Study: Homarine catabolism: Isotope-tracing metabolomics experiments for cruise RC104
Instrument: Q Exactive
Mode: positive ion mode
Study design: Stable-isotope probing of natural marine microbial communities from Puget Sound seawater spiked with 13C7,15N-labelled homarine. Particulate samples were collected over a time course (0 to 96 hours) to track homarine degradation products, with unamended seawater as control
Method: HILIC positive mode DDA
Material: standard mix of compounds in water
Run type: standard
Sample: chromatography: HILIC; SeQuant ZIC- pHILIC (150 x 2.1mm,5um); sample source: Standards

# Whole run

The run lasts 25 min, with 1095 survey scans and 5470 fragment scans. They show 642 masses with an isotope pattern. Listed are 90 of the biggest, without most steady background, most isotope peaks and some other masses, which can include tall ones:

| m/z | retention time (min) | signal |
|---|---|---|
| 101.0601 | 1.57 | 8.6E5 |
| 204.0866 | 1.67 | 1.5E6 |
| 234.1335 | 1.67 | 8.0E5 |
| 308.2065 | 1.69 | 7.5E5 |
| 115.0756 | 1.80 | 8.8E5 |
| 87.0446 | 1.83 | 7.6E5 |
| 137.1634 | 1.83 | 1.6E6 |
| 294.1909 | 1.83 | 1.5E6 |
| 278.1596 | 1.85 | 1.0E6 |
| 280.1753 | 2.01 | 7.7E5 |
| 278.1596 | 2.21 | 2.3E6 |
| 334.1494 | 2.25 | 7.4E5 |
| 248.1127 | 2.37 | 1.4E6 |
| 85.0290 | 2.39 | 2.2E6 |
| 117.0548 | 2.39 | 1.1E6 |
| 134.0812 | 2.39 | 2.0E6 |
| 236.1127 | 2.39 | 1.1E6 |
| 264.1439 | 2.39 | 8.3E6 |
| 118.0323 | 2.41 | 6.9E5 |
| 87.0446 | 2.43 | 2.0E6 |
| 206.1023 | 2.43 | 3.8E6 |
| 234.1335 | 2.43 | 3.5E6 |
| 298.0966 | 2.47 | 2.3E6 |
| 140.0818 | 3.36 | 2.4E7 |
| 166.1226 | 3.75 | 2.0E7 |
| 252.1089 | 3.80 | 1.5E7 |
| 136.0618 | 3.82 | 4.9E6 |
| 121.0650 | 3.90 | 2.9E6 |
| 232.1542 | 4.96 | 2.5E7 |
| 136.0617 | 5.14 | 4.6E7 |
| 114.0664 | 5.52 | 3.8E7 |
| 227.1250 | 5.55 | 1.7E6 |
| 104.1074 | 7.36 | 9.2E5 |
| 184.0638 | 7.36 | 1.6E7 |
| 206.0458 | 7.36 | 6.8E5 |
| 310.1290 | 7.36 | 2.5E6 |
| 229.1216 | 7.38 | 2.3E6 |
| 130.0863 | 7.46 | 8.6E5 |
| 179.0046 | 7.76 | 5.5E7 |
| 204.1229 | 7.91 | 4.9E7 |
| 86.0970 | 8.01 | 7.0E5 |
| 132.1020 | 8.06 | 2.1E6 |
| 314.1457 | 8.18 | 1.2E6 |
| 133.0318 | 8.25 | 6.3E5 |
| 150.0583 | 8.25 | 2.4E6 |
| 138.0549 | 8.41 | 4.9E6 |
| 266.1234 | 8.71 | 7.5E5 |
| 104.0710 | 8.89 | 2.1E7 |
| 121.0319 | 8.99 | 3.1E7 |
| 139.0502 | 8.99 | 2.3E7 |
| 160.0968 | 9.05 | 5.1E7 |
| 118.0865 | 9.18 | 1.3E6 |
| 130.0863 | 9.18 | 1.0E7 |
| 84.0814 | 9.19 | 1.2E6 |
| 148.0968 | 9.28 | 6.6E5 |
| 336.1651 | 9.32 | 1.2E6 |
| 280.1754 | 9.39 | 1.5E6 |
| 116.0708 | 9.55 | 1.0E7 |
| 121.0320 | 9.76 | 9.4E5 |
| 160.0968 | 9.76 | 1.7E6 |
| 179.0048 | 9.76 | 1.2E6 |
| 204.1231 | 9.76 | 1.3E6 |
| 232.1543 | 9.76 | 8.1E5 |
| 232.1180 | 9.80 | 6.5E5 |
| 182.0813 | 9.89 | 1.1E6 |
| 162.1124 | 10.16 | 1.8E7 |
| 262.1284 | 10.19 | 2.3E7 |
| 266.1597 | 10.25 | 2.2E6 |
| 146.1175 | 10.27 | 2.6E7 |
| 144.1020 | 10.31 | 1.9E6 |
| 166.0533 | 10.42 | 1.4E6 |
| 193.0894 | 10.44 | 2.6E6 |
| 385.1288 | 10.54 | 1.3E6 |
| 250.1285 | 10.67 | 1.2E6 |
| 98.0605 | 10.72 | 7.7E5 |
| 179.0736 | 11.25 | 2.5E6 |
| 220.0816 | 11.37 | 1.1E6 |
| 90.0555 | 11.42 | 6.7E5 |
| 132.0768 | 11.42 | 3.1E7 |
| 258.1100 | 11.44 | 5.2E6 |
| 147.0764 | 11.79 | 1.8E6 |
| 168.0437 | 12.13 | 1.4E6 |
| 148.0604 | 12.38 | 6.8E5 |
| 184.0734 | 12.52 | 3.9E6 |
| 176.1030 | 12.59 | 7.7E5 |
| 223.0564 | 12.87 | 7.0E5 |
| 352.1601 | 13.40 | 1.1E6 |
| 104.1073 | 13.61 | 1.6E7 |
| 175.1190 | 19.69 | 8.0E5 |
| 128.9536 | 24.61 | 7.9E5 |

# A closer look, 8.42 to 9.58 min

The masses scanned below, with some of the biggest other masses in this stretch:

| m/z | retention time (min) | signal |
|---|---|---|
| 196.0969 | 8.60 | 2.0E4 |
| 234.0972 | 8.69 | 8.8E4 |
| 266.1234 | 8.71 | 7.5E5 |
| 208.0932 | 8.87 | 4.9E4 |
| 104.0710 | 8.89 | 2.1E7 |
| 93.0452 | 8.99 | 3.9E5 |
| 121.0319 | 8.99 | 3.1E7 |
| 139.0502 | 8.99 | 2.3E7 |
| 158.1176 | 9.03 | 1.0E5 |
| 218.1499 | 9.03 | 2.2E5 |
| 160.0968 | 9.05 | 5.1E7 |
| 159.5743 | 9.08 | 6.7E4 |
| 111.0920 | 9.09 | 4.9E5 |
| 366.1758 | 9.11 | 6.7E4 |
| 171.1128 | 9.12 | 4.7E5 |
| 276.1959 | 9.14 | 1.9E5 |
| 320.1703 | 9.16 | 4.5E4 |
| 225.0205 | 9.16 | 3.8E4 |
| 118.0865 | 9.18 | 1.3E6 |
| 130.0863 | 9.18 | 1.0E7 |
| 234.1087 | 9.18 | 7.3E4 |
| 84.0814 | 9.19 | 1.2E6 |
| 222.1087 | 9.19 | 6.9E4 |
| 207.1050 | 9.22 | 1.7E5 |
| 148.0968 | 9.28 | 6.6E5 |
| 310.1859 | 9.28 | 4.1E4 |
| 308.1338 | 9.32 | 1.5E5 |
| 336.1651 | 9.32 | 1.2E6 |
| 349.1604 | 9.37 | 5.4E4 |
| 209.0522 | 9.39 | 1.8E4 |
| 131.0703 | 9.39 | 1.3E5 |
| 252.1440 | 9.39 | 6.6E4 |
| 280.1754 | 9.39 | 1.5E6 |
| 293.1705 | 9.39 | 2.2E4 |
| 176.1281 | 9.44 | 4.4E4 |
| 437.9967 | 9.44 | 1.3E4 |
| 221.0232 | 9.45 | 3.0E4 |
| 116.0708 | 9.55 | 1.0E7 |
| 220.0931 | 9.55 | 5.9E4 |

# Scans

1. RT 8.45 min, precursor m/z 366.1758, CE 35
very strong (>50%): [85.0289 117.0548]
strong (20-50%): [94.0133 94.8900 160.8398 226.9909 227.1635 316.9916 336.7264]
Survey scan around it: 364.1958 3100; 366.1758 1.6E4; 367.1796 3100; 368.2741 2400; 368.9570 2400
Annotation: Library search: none. Formula: undetermined. By mass alone: 117.0548 C5H9O3+, 85.0289 C4H5O2+.

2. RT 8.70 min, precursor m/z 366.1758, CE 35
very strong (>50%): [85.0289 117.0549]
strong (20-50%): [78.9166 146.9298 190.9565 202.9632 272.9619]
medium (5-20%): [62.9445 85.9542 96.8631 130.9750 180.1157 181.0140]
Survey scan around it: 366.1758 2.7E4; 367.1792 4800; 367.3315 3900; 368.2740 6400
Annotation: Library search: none. Candidate ion formulas, none certain: C15H28NO9+, score 0.37. By mass alone: 117.0549 C5H9O3+, 85.0289 C4H5O2+.

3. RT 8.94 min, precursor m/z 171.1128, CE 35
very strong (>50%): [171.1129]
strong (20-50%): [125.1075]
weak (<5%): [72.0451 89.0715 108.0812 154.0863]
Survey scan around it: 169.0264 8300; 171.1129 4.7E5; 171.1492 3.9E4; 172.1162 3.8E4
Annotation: C8H15N2O2+; most likely C8H14N2O2 as [M+H]+. No structure assigned. (p = 0.89).
Annotated peaks:
  171.1129 C8H15N2O2+ precursor
  154.0863 C8H12NO2+ (NH3 lost)
  125.1075 C7H13N2+ (CH2O2 lost)
  89.0715 C3H9N2O+ (C5H6O lost)

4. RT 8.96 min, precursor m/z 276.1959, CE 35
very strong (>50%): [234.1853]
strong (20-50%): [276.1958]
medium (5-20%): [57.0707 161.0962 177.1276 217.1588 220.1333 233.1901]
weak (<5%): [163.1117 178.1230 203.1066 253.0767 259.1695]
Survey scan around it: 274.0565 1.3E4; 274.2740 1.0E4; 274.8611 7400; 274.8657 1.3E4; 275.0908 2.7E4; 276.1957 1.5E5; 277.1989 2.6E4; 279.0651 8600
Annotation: Composition C17H26NO2+; not identified further. (p = 0.93).
Chance of each structure for C17H25NO2 [M+H]+:
  CC(C)(C)c1cc(C2CC(=O)N2)cc(C(C)(C)C)c1O (in silico) 0.10
  3-(3,5-ditert-butyl-2-hydroxyphenyl)prop-2-enamide, CC(C)(C)c1cc(C=CC(N)=O)c(O)c(C(C)(C)C)c1 0.03
  none of these 0.87
Annotated peaks:
  276.1958 C17H26NO2+ precursor
  259.1695 C17H23O2+ (NH3 lost)
  234.1853 C15H24NO+ (C2H2O lost)
  233.1901 C16H25O+ (HNCO lost)
  220.1333 C13H18NO2+ (C4H8 lost)
  217.1588 C15H21O+ (C2H5NO lost)
  203.1066 C13H15O2+ (C4H11N lost)
  177.1276 C12H17O+ (C5H9NO lost)
  161.0962 C11H13O+
  57.0707 C4H9+

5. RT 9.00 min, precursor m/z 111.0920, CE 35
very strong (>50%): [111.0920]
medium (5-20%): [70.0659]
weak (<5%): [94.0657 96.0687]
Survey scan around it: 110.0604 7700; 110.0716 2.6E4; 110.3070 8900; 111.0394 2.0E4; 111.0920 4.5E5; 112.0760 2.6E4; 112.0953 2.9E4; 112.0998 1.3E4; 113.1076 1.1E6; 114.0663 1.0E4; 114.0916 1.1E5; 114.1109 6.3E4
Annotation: Composition C6H11N2+; not identified further. (p = 0.99).
Annotated peaks:
  111.0920 C6H11N2+ precursor
  70.0659 C4H8N+ (C2H3N lost)

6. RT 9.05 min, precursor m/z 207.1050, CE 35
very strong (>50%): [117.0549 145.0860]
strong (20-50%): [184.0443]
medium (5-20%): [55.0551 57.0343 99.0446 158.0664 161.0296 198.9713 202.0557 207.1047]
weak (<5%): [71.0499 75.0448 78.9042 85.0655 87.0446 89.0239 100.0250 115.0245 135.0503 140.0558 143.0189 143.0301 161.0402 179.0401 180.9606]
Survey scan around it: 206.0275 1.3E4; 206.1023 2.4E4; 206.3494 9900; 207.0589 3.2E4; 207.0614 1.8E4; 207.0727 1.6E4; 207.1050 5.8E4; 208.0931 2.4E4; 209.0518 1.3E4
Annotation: C9H19O3S+; most likely C9H19O3S as [M]+. No structure assigned. (p = 0.96).
Chance of each structure for C9H19O3S [M]+:
  CCOC(=O)CC(O)CC[S+](C)C (in silico) 0.21
  none of these 0.79
Annotated peaks:
  207.1047 C9H19O3S+ precursor
  145.0860 C7H13O3+ (C2H6S lost)
  117.0549 C5H9O3+ (C4H10S lost)
  99.0446 C5H7O2+
  87.0446 C4H7O2+
  71.0499 C4H7O+
  57.0343 C3H5O+
  55.0551 C4H7+

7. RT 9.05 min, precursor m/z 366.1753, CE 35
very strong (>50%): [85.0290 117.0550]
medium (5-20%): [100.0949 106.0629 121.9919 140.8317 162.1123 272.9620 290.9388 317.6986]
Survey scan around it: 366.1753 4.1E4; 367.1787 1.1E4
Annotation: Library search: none. Candidate ion formulas, none certain: C15H28NO9+, score 0.32. By mass alone: 117.0550 C5H9O3+, 85.0290 C4H5O2+.

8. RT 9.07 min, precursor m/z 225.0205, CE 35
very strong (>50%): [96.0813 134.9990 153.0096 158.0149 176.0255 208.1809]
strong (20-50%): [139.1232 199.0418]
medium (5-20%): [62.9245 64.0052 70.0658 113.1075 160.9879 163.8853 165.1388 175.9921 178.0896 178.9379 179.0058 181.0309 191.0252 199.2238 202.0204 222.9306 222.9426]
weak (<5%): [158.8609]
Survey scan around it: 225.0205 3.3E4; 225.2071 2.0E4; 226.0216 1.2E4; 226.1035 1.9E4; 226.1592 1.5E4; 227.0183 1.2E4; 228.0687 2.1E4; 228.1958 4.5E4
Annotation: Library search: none. Formula: undetermined. Precursor loses CO2 to 181.0309.

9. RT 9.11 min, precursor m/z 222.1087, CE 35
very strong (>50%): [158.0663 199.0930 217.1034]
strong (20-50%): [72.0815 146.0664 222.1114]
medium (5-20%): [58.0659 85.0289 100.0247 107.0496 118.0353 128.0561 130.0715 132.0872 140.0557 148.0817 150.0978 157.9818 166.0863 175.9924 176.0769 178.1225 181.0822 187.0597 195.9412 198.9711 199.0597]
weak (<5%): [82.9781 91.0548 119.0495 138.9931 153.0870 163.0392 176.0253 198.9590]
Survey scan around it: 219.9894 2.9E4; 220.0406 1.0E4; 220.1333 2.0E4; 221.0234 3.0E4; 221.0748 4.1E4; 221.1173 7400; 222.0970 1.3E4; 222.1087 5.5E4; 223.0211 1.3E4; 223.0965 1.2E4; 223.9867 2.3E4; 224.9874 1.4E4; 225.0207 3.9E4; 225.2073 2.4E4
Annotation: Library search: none. Formula: undetermined. By mass alone: 85.0289 C4H5O2+.

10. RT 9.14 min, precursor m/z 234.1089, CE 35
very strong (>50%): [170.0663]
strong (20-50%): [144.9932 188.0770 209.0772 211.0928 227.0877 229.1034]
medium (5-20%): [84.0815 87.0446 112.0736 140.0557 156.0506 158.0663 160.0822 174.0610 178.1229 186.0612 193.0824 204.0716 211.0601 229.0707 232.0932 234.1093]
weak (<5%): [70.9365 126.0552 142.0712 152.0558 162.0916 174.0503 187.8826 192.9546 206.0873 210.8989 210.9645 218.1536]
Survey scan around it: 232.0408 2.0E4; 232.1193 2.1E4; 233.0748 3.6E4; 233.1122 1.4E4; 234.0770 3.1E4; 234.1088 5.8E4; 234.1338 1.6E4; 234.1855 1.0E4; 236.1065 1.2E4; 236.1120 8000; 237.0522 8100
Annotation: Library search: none. Formula: undetermined. By mass alone: 87.0446 C4H7O2+, 84.0815 C5H10N+.

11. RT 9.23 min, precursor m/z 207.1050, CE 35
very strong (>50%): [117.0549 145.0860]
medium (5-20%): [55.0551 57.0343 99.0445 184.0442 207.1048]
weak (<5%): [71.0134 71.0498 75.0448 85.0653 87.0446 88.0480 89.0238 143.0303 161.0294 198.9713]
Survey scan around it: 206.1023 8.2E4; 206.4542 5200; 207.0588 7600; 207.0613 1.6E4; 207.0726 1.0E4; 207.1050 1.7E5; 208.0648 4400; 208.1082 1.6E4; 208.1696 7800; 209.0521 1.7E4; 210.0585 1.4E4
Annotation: C9H19O3S+; most likely C9H19O3S as [M]+. No structure assigned. (p = 0.96).
Chance of each structure for C9H19O3S [M]+:
  CCOC(=O)CC(O)CC[S+](C)C (in silico) 0.21
  none of these 0.79
Annotated peaks:
  207.1048 C9H19O3S+ precursor
  145.0860 C7H13O3+ (C2H6S lost)
  117.0549 C5H9O3+ (C4H10S lost)
  99.0445 C5H7O2+
  75.0448 C3H7O2+
  57.0343 C3H5O+
  55.0551 C4H7+

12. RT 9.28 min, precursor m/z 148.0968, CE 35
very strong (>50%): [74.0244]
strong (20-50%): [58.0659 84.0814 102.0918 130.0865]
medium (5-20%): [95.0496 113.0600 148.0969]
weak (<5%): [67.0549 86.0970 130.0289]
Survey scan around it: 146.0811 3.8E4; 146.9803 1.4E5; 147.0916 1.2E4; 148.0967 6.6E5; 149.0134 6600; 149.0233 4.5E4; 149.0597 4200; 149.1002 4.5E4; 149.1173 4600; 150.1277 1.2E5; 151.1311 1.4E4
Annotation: Neutral formula C6H13NO3 ([M+H]+); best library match Hydroxyisoleucine, SMILES CC(O)C(C)C(N)C(=O)O.
Annotated peaks:
  148.0969 C6H14NO3+ precursor
  130.0865 C6H12NO2+ (H2O lost)
  113.0600 C6H9O2+ (H2O + NH3 lost)
  102.0918 C5H12NO+ (CH2O2 lost)
  95.0496 C6H7O+ (2 H2O + NH3 lost)
  86.0970 C5H12N+ leucine/isoleucine immonium
  84.0814 C5H10N+ (CH2O2 + H2O lost)
  74.0244 C2H4NO2+ (C4H10O lost)
  67.0549 C5H7+
  58.0659 C3H8N+ (C3H6O3 lost)

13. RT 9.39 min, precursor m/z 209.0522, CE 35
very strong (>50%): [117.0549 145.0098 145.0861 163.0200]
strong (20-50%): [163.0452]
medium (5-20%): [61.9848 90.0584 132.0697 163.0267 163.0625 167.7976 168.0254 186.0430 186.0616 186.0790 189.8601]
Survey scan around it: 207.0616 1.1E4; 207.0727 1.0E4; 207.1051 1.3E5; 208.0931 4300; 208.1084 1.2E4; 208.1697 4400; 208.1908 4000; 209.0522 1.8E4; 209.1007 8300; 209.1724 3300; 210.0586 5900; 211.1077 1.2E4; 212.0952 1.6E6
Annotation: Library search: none. Formula: undetermined. By mass alone: 117.0549 C5H9O3+.

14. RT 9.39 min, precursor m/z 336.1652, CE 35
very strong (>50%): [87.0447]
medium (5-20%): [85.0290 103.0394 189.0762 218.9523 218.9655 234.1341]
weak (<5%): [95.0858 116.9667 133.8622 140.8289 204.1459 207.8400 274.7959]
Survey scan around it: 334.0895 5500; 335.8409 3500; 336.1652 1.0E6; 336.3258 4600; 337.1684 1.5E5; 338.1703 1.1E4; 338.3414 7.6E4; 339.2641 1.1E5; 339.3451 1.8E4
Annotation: Composition C14H26NO8+; not identified further. (p = 0.91).
Annotated peaks:
  234.1341 C10H20NO5+
  189.0762 C8H13O5+
  103.0394 C4H7O3+
  87.0447 C4H7O2+
  85.0290 C4H5O2+

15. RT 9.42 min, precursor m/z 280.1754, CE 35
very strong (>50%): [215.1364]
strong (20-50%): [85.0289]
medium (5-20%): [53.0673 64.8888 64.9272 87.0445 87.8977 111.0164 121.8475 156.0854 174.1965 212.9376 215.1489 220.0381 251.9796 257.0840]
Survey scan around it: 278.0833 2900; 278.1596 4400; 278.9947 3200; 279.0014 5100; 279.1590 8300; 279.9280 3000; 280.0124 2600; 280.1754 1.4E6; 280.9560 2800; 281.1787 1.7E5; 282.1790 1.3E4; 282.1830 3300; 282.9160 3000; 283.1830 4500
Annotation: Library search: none. Formula: undetermined. By mass alone: 87.0445 C4H7O2+.

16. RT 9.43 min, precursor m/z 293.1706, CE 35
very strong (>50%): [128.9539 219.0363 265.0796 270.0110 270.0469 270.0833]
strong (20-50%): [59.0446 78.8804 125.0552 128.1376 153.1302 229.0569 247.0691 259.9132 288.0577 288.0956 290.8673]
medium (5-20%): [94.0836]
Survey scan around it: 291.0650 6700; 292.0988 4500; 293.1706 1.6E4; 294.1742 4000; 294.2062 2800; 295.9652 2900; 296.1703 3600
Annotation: Ion formula probably C12H25N2O6+. Another ion of the same compound would help confirm this. Much of the strong signal is not assigned to this ion.

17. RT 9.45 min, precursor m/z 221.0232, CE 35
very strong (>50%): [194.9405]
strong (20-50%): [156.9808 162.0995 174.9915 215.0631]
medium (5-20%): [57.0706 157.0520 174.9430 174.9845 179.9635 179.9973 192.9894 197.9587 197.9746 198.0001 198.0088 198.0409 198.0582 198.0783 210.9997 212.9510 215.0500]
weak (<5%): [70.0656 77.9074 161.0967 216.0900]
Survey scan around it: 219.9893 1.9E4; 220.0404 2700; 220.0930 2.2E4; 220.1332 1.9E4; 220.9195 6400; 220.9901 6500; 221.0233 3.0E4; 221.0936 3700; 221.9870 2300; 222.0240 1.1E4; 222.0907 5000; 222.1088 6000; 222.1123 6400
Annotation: Likely inorganic or metal-containing ion. (p = 0.80)

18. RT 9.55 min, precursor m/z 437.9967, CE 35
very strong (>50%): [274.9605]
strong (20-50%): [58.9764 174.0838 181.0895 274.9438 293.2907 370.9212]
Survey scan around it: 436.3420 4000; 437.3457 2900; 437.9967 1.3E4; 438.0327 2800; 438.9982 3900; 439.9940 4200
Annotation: Likely inorganic or metal-containing ion. (p = 0.65)

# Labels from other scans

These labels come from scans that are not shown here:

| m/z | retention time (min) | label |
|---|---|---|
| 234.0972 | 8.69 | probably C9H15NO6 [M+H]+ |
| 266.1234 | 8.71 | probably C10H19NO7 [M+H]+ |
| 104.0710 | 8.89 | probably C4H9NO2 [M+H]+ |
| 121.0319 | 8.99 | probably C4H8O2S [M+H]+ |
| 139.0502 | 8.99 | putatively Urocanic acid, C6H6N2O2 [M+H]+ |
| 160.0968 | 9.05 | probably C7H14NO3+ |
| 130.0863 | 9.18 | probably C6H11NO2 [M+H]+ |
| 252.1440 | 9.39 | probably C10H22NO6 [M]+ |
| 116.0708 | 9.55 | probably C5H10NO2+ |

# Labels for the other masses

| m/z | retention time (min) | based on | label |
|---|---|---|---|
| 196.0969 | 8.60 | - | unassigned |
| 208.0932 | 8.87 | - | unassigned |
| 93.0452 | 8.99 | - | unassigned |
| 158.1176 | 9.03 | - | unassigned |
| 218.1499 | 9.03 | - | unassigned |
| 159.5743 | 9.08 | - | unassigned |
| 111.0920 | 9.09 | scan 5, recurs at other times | C6H11N2+ (perhaps background, or a peak's tail) |
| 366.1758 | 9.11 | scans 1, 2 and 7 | unassigned |
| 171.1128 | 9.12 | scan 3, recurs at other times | probably C8H14N2O2 [M+H]+ (perhaps background, or a peak's tail) |
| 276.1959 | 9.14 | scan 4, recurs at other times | C17H26NO2+ (perhaps background, or a peak's tail) |
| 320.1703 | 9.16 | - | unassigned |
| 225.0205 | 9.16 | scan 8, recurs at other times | unassigned (perhaps background, or a peak's tail) |
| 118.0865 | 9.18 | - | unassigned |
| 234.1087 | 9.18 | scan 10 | unassigned |
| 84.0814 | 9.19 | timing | probably an in-source fragment of the molecule that gives 148.0968 (putatively Hydroxyisoleucine) |
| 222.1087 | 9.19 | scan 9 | unassigned |
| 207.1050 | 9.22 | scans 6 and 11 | probably C9H19O3S [M]+ |
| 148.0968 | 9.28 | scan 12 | putatively Hydroxyisoleucine, C6H13NO3 [M+H]+ |
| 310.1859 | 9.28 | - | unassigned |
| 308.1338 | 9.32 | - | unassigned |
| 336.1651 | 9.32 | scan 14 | C14H26NO8+ |
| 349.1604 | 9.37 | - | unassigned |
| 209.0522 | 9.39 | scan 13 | unassigned |
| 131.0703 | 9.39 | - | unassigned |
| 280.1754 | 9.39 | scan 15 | unassigned |
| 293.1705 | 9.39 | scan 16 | tentatively C12H25N2O6+ (the spectrum may be mixed) |
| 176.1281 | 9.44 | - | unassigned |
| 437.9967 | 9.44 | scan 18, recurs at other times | probably an inorganic or metal-containing ion (perhaps background, or a peak's tail) |
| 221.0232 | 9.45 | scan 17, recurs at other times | probably an inorganic or metal-containing ion (perhaps background, or a peak's tail) |
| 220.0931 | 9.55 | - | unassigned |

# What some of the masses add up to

- At 9.28 min, 2 masses probably come from one molecule, putatively Hydroxyisoleucine (C6H13NO3): 148.0968 [M+H]+ and 84.0814 fragment.